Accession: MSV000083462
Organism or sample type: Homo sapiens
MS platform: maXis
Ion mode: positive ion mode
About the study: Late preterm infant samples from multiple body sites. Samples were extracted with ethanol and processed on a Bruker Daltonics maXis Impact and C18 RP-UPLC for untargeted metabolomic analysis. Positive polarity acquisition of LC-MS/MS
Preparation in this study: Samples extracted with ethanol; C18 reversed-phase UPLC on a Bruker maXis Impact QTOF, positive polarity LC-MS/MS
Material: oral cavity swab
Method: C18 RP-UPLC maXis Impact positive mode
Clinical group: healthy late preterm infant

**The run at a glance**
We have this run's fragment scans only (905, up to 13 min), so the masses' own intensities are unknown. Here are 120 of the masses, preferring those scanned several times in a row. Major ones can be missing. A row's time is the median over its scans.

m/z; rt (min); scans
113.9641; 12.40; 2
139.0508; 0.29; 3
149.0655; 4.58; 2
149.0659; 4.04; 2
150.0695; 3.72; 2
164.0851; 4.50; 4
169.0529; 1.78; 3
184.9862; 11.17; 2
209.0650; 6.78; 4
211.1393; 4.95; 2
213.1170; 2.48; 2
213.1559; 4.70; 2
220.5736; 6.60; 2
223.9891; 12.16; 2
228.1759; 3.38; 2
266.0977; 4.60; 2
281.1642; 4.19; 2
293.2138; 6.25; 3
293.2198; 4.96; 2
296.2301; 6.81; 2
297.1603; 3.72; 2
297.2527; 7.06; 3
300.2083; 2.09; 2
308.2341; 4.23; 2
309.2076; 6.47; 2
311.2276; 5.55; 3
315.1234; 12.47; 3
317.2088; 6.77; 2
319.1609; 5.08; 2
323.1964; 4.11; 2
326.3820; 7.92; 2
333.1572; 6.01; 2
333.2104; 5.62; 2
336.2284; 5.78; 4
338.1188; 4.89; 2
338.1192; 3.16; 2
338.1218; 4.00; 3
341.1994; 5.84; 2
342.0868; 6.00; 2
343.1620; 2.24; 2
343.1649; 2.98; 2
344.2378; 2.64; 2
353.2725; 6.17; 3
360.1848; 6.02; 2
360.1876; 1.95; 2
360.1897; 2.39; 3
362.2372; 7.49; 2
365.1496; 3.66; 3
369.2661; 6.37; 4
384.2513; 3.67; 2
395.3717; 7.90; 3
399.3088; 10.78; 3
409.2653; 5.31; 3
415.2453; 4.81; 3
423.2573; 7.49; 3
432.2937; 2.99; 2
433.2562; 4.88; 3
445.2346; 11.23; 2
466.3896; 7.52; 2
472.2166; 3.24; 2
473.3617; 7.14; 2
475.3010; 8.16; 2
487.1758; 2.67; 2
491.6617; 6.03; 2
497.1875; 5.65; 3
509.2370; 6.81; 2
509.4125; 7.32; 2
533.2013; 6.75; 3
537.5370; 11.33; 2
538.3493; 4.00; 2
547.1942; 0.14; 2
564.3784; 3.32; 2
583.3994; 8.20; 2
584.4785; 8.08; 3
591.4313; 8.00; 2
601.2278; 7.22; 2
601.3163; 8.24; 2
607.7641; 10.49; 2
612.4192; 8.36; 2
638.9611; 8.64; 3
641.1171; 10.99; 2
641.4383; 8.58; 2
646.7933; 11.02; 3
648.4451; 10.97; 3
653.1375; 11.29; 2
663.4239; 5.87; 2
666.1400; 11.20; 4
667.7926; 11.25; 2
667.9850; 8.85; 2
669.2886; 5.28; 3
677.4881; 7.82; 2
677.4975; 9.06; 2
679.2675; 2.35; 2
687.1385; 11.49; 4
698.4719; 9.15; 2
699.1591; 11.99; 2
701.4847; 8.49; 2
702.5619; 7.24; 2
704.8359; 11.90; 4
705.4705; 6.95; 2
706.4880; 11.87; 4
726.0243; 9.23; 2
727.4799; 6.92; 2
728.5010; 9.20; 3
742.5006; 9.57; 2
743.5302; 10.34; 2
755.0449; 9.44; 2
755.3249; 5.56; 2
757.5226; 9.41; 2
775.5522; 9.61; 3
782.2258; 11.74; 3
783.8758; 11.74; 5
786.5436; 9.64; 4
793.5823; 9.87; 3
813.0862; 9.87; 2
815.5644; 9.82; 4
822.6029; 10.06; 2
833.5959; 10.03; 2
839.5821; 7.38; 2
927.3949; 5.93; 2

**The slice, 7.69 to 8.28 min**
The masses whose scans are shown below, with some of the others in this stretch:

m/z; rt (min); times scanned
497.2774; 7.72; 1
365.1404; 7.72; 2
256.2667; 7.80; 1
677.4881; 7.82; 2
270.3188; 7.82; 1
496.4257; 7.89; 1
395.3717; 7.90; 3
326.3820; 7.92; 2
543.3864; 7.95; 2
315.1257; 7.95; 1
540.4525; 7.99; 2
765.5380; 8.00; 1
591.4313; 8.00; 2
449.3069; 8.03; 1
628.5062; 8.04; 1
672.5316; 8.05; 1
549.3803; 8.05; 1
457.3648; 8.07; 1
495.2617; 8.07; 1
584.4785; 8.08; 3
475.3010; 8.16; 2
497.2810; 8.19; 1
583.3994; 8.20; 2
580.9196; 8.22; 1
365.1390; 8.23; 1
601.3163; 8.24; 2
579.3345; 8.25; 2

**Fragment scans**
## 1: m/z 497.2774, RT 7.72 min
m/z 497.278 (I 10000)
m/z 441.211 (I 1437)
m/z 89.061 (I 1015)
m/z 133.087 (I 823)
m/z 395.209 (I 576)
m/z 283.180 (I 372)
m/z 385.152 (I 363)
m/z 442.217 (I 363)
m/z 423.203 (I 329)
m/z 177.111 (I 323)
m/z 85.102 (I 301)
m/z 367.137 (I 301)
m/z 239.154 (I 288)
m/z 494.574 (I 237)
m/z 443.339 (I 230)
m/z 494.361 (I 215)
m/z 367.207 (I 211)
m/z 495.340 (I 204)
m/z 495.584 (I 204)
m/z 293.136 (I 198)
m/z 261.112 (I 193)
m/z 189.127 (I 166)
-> Ion formula probably C24H42NaO9+. This scan alone may not settle the call.
Peak formulas, by exact mass: 85.102: C6H13+; 89.061: C4H9O2+; 133.087: C6H13O3+; 177.111: C8H17O4+; 293.136: C14H22NaO5+; 367.137: C16H24NaO8+; 367.207: C18H32NaO6+; 423.203: C20H32NaO8+; 441.211: C20H34NaO9+; 497.278: C24H42NaO9+ precursor

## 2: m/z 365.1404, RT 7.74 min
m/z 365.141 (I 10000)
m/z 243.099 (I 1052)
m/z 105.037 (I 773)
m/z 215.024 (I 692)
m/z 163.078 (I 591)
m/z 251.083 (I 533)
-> Ion formula probably C20H22NaO5+. This scan alone may not settle the call.

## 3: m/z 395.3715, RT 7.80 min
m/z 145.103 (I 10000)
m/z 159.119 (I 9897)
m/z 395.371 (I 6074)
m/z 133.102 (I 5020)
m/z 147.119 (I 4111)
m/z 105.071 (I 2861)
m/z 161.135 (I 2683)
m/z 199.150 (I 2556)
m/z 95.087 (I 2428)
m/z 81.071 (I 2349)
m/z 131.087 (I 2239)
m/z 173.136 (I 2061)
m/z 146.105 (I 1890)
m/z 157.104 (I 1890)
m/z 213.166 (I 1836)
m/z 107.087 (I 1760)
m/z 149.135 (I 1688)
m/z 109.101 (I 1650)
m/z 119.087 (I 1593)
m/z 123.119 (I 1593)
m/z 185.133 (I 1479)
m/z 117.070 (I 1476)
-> Ion formula probably C29H47+. Class: Steroids and steroid derivatives. This scan alone may not settle the call.
Peak formulas, by exact mass: 81.071: C6H9+; 95.087: C7H11+; 105.071: C8H9+; 107.087: C8H11+; 109.101: C8H13+; 117.070: C9H9+; 119.087: C9H11+; 123.119: C9H15+; 131.087: C10H11+; 133.102: C10H13+; 145.103: C11H13+; 147.119: C11H15+; 159.119: C12H15+; 161.135: C12H17+; 185.133: C14H17+; 199.150: C15H19+; 213.166: C16H21+; 395.371: C29H47+ precursor

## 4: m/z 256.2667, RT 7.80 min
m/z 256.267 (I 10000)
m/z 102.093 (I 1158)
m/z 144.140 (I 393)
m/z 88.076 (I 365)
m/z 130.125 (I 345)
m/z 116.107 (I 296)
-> Tentatively Palmitamide, CCCCCCCCCCCCCCCC(N)=O or a related isomer (C16H33NO, [M+H]+). Class: Fatty Acyls.
Candidates for C16H33NO [M+H]+, with the chance of each: Palmitamide, CCCCCCCCCCCCCCCC(N)=O 0.49; N-methylpentadecanamide, CCCCCCCCCCCCCCC(=O)NC 0.05; other 0.46
Peak formulas, by exact mass: 88.076: C4H10NO+; 102.093: C5H12NO+; 116.107: C6H14NO+; 144.140: C8H18NO+; 256.267: C16H34NO+ precursor

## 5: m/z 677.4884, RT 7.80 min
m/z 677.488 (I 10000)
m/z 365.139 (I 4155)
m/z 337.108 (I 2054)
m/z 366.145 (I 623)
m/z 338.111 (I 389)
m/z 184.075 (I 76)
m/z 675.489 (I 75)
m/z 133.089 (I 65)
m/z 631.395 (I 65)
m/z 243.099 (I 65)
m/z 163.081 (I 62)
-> Ion formula probably C34H70NaO11+. Another ion of the same compound would help confirm this.

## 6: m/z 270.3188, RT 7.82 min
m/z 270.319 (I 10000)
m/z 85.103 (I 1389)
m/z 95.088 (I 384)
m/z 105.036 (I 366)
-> Composition C18H40N+; not identified further. Class: Organonitrogen compounds. This scan alone may not settle the call.
Peak formulas, by exact mass: 85.103: C6H13+; 270.319: C18H40N+ precursor

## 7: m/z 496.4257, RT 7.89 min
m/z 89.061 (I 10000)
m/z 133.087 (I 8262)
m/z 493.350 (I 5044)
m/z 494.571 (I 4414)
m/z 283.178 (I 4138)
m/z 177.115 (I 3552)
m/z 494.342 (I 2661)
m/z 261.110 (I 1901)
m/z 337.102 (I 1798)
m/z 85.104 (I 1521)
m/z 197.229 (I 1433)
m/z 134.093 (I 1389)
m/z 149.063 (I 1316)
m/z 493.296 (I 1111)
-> Ion formula probably C26H58NO7+. This scan alone may not settle the call.
Peak formulas, by exact mass: 283.178: C12H27O7+

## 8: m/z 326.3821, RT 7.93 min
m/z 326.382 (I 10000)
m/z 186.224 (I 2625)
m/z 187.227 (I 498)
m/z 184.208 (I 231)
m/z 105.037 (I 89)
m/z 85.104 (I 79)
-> Tentatively Didecyl-dimethylammonium, CCCCCCCCCC[N+](C)(C)CCCCCCCCCC or a related isomer (C22H48N, [M]+). This scan alone may not settle the call.
Peak formulas, by exact mass: 184.208: C12H26N+; 186.224: C12H28N+; 326.382: C22H48N+ precursor

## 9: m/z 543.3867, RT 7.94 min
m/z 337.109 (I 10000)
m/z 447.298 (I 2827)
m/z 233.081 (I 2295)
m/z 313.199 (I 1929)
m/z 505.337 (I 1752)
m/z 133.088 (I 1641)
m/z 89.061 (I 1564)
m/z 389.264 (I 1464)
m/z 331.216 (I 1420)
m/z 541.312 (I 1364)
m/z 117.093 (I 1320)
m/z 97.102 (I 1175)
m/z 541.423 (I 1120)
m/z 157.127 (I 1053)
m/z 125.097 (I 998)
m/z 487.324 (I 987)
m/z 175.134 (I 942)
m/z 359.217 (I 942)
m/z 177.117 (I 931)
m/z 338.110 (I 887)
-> Small ions: 117.093 C6H13O2+, 97.102 C7H13+, 89.061 C4H9O2+. Often a marker: 89.061 (polyethylene glycol unit); isomers are possible. Formula: undetermined. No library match.

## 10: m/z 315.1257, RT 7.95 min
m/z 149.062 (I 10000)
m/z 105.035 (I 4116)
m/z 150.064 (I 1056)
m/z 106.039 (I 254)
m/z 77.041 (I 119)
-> [M+H]+ of C18H18O5; probably Diethylene glycol dibenzoate, O=C(OCCOCCOC(=O)c1ccccc1)c1ccccc1 or a near isomer.
Candidates for C18H18O5 [M+H]+, with the chance of each: Diethylene glycol dibenzoate, O=C(OCCOCCOC(=O)c1ccccc1)c1ccccc1 0.45; other 0.55
Peak formulas, by exact mass: 105.035: C7H5O+; 149.062: C9H9O2+

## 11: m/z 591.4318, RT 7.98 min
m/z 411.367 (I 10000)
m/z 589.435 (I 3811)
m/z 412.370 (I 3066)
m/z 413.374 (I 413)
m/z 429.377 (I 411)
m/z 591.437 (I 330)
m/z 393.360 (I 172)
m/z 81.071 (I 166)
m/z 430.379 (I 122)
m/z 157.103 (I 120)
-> C35H59O7+; most likely C35H58O7 as [M+H]+. No structure assigned. This scan alone may not settle the call.
Candidates for C35H58O7 [M+H]+, with the chance of each: CCC(CCC(C)C1CCC2C3C(=O)C=C4CC(OC5OC(CO)C(O)C(O)C5O)CCC4(C)C3CCC12C)C(C)C 0.38; other 0.62
Peak formulas, by exact mass: 411.367: C29H47O+; 429.377: C29H49O2+

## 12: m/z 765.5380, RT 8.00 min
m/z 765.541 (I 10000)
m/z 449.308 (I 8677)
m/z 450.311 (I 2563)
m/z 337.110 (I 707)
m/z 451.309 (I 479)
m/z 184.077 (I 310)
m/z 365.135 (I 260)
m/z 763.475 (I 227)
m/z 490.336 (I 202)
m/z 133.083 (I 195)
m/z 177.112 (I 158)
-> Ion formula probably C42H79NaO8P+. Another ion of the same compound would help confirm this.

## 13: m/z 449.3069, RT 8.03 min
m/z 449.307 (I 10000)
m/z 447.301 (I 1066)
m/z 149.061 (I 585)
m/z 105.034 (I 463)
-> Ion formula probably C28H42NaO3+. Another ion of the same compound would help confirm this.

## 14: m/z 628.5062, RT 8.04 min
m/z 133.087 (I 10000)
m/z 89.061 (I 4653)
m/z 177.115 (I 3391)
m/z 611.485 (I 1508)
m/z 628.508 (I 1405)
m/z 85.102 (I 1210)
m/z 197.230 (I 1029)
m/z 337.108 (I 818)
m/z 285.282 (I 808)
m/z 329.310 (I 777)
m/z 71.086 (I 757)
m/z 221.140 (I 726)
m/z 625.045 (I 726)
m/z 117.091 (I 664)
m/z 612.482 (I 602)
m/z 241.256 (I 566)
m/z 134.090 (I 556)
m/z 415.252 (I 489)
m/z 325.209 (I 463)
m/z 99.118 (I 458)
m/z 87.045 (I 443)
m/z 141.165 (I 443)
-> Ion formula probably C32H70NO10+. This scan alone may not settle the call.
Peak formulas, by exact mass: 71.086: C5H11+; 85.102: C6H13+; 87.045: C4H7O2+; 89.061: C4H9O2+; 99.118: C7H15+; 117.091: C6H13O2+; 133.087: C6H13O3+; 141.165: C10H21+; 221.140: C10H21O5+; 241.256: C16H33O+; 285.282: C18H37O2+; 415.252: C18H39O10+

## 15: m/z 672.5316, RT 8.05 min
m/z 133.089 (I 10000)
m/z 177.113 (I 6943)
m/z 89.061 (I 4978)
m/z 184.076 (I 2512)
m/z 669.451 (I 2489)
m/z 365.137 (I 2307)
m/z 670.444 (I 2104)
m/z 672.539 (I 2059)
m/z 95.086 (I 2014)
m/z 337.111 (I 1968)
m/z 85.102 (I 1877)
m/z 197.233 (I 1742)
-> Ion formula probably C34H74NO11+. This scan alone may not settle the call.
Peak formulas, by exact mass: 85.102: C6H13+; 89.061: C4H9O2+; 95.086: C7H11+; 177.113: C8H17O4+; 184.076: C12H10NO+

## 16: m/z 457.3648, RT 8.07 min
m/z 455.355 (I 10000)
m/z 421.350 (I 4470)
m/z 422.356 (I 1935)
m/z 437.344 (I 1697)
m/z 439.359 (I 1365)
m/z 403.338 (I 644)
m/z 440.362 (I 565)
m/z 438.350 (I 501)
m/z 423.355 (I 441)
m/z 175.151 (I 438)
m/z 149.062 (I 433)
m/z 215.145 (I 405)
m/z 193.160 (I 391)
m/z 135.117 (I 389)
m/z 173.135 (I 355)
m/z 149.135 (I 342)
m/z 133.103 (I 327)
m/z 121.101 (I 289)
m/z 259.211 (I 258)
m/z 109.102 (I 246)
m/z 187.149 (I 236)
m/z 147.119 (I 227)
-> C30H47O3+; most likely C30H46O3 as [M+H]+. No structure assigned. What was isolated is the M+2 isotope of that ion.

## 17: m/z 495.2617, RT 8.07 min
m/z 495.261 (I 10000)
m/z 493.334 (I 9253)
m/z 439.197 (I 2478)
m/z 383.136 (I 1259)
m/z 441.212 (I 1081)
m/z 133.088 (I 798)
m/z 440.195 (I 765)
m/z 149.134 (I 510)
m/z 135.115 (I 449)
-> Ion formula probably C30H40O4P+. This scan alone may not settle the call.

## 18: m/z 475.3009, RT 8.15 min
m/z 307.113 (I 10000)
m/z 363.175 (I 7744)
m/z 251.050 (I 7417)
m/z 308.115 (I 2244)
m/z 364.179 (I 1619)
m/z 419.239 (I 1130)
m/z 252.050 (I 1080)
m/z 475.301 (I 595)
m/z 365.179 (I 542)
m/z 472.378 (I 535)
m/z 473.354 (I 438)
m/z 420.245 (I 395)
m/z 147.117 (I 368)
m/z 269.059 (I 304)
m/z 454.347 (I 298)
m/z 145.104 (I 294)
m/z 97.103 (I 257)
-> C28H44O4P+; most likely C28H43O4P as [M+H]+. No structure assigned. Class: Organic phosphoric acids and derivatives.
Peak formulas, by exact mass: 307.113: C16H20O4P+; 363.175: C20H28O4P+; 419.239: C24H36O4P+; 475.301: C28H44O4P+ precursor

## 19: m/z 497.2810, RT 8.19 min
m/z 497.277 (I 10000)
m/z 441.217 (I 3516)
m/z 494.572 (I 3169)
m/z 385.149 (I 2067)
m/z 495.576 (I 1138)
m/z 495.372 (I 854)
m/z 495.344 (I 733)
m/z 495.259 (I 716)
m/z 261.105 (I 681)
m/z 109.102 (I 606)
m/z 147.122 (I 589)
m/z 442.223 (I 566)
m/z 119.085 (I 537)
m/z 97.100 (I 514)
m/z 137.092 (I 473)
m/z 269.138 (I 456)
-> Elutes with scan 18, and together they fit one molecule, C28H43O4P, as [M+H]+ there and [M+Na]+ here. So this ion is probably C28H43NaO4P+.

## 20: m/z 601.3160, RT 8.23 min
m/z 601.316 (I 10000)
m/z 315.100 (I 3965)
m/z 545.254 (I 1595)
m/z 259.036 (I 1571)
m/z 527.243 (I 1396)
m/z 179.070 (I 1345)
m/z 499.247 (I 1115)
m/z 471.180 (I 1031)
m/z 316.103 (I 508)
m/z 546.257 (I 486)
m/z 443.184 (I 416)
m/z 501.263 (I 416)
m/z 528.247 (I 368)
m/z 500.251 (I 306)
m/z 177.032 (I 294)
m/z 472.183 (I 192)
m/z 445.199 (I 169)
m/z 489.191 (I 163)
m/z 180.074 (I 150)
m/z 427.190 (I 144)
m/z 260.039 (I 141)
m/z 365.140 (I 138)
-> C28H51NaO10P+; most likely C28H51O10P as [M+Na]+. No structure assigned. This scan alone may not settle the call.
Peak formulas, by exact mass: 471.180: C20H33NaO9P+; 489.191: C20H35NaO10P+; 527.243: C24H41NaO9P+; 545.254: C24H43NaO10P+; 601.316: C28H51NaO10P+ precursor

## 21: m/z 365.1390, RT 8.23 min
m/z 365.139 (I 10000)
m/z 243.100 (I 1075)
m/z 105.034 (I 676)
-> C20H22NaO5+; most likely C20H22O5 as [M+Na]+. No structure assigned. This scan alone may not settle the call.
Peak formulas, by exact mass: 105.034: C7H5O+; 365.139: C20H22NaO5+ precursor

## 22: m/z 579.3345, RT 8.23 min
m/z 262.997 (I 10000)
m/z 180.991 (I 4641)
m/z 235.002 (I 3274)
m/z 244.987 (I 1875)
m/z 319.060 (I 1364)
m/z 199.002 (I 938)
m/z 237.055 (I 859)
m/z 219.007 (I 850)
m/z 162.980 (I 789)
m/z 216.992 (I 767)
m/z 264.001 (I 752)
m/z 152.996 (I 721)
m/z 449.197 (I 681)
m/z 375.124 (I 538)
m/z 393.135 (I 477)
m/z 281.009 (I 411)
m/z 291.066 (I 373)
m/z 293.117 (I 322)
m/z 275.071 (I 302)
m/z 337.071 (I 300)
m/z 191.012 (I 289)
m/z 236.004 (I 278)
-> Appears at about the same time as scan 20, and together they fit one molecule, C28H51O10P, as [M+Na]+ there and [M+H]+ here. That would make the ion C28H52O10P+.

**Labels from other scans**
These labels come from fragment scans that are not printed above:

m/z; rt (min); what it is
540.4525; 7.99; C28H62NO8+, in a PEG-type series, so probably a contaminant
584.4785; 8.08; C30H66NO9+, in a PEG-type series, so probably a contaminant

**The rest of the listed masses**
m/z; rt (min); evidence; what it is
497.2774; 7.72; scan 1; tentatively C24H42NaO9+
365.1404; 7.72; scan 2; tentatively C20H22NaO5+
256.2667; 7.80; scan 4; tentatively Palmitamide or an isomer, C16H33NO [M+H]+, usually a lab contaminant
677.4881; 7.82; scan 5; tentatively C34H70NaO11+
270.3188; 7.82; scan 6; probably C18H40N+
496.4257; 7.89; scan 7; tentatively C26H58NO7+, in a PEG-type series, so probably a contaminant
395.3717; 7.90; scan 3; tentatively C29H47+
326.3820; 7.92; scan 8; tentatively Didecyl-dimethylammonium or an isomer, C22H48N [M]+, usually a lab contaminant
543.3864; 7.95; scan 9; unknown
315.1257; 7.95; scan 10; likely Diethylene glycol dibenzoate or an isomer, C18H18O5 [M+H]+, usually a lab contaminant
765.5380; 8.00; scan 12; tentatively C42H79NaO8P+
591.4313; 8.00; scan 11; probably C35H58O7 [M+H]+
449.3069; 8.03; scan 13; tentatively C28H42NaO3+
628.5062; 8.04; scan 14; tentatively C32H70NO10+, in a PEG-type series, so probably a contaminant
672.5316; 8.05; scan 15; tentatively C34H74NO11+, in a PEG-type series, so probably a contaminant
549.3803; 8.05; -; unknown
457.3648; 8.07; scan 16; perhaps an isotope peak of C30H47O3+
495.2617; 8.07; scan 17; tentatively C30H40O4P+
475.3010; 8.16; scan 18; probably C28H43O4P [M+H]+
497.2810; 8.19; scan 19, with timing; probably [M+Na]+ of the molecule that gives 475.3010 (C28H43O4P)
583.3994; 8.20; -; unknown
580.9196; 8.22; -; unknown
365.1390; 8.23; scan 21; probably C20H22O5 [M+Na]+
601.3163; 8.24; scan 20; probably C28H51O10P [M+Na]+
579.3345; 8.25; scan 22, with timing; probably [M+H]+ of the molecule that gives 601.3163 (C28H51O10P)

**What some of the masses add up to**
- At 8.16 min, 2 masses probably come from one molecule, C28H43O4P: 475.3010 [M+H]+ and 497.2810 [M+Na]+.
- At 8.24 min, 2 masses probably come from one molecule, C28H51O10P: 601.3163 [M+Na]+ and 579.3345 [M+H]+.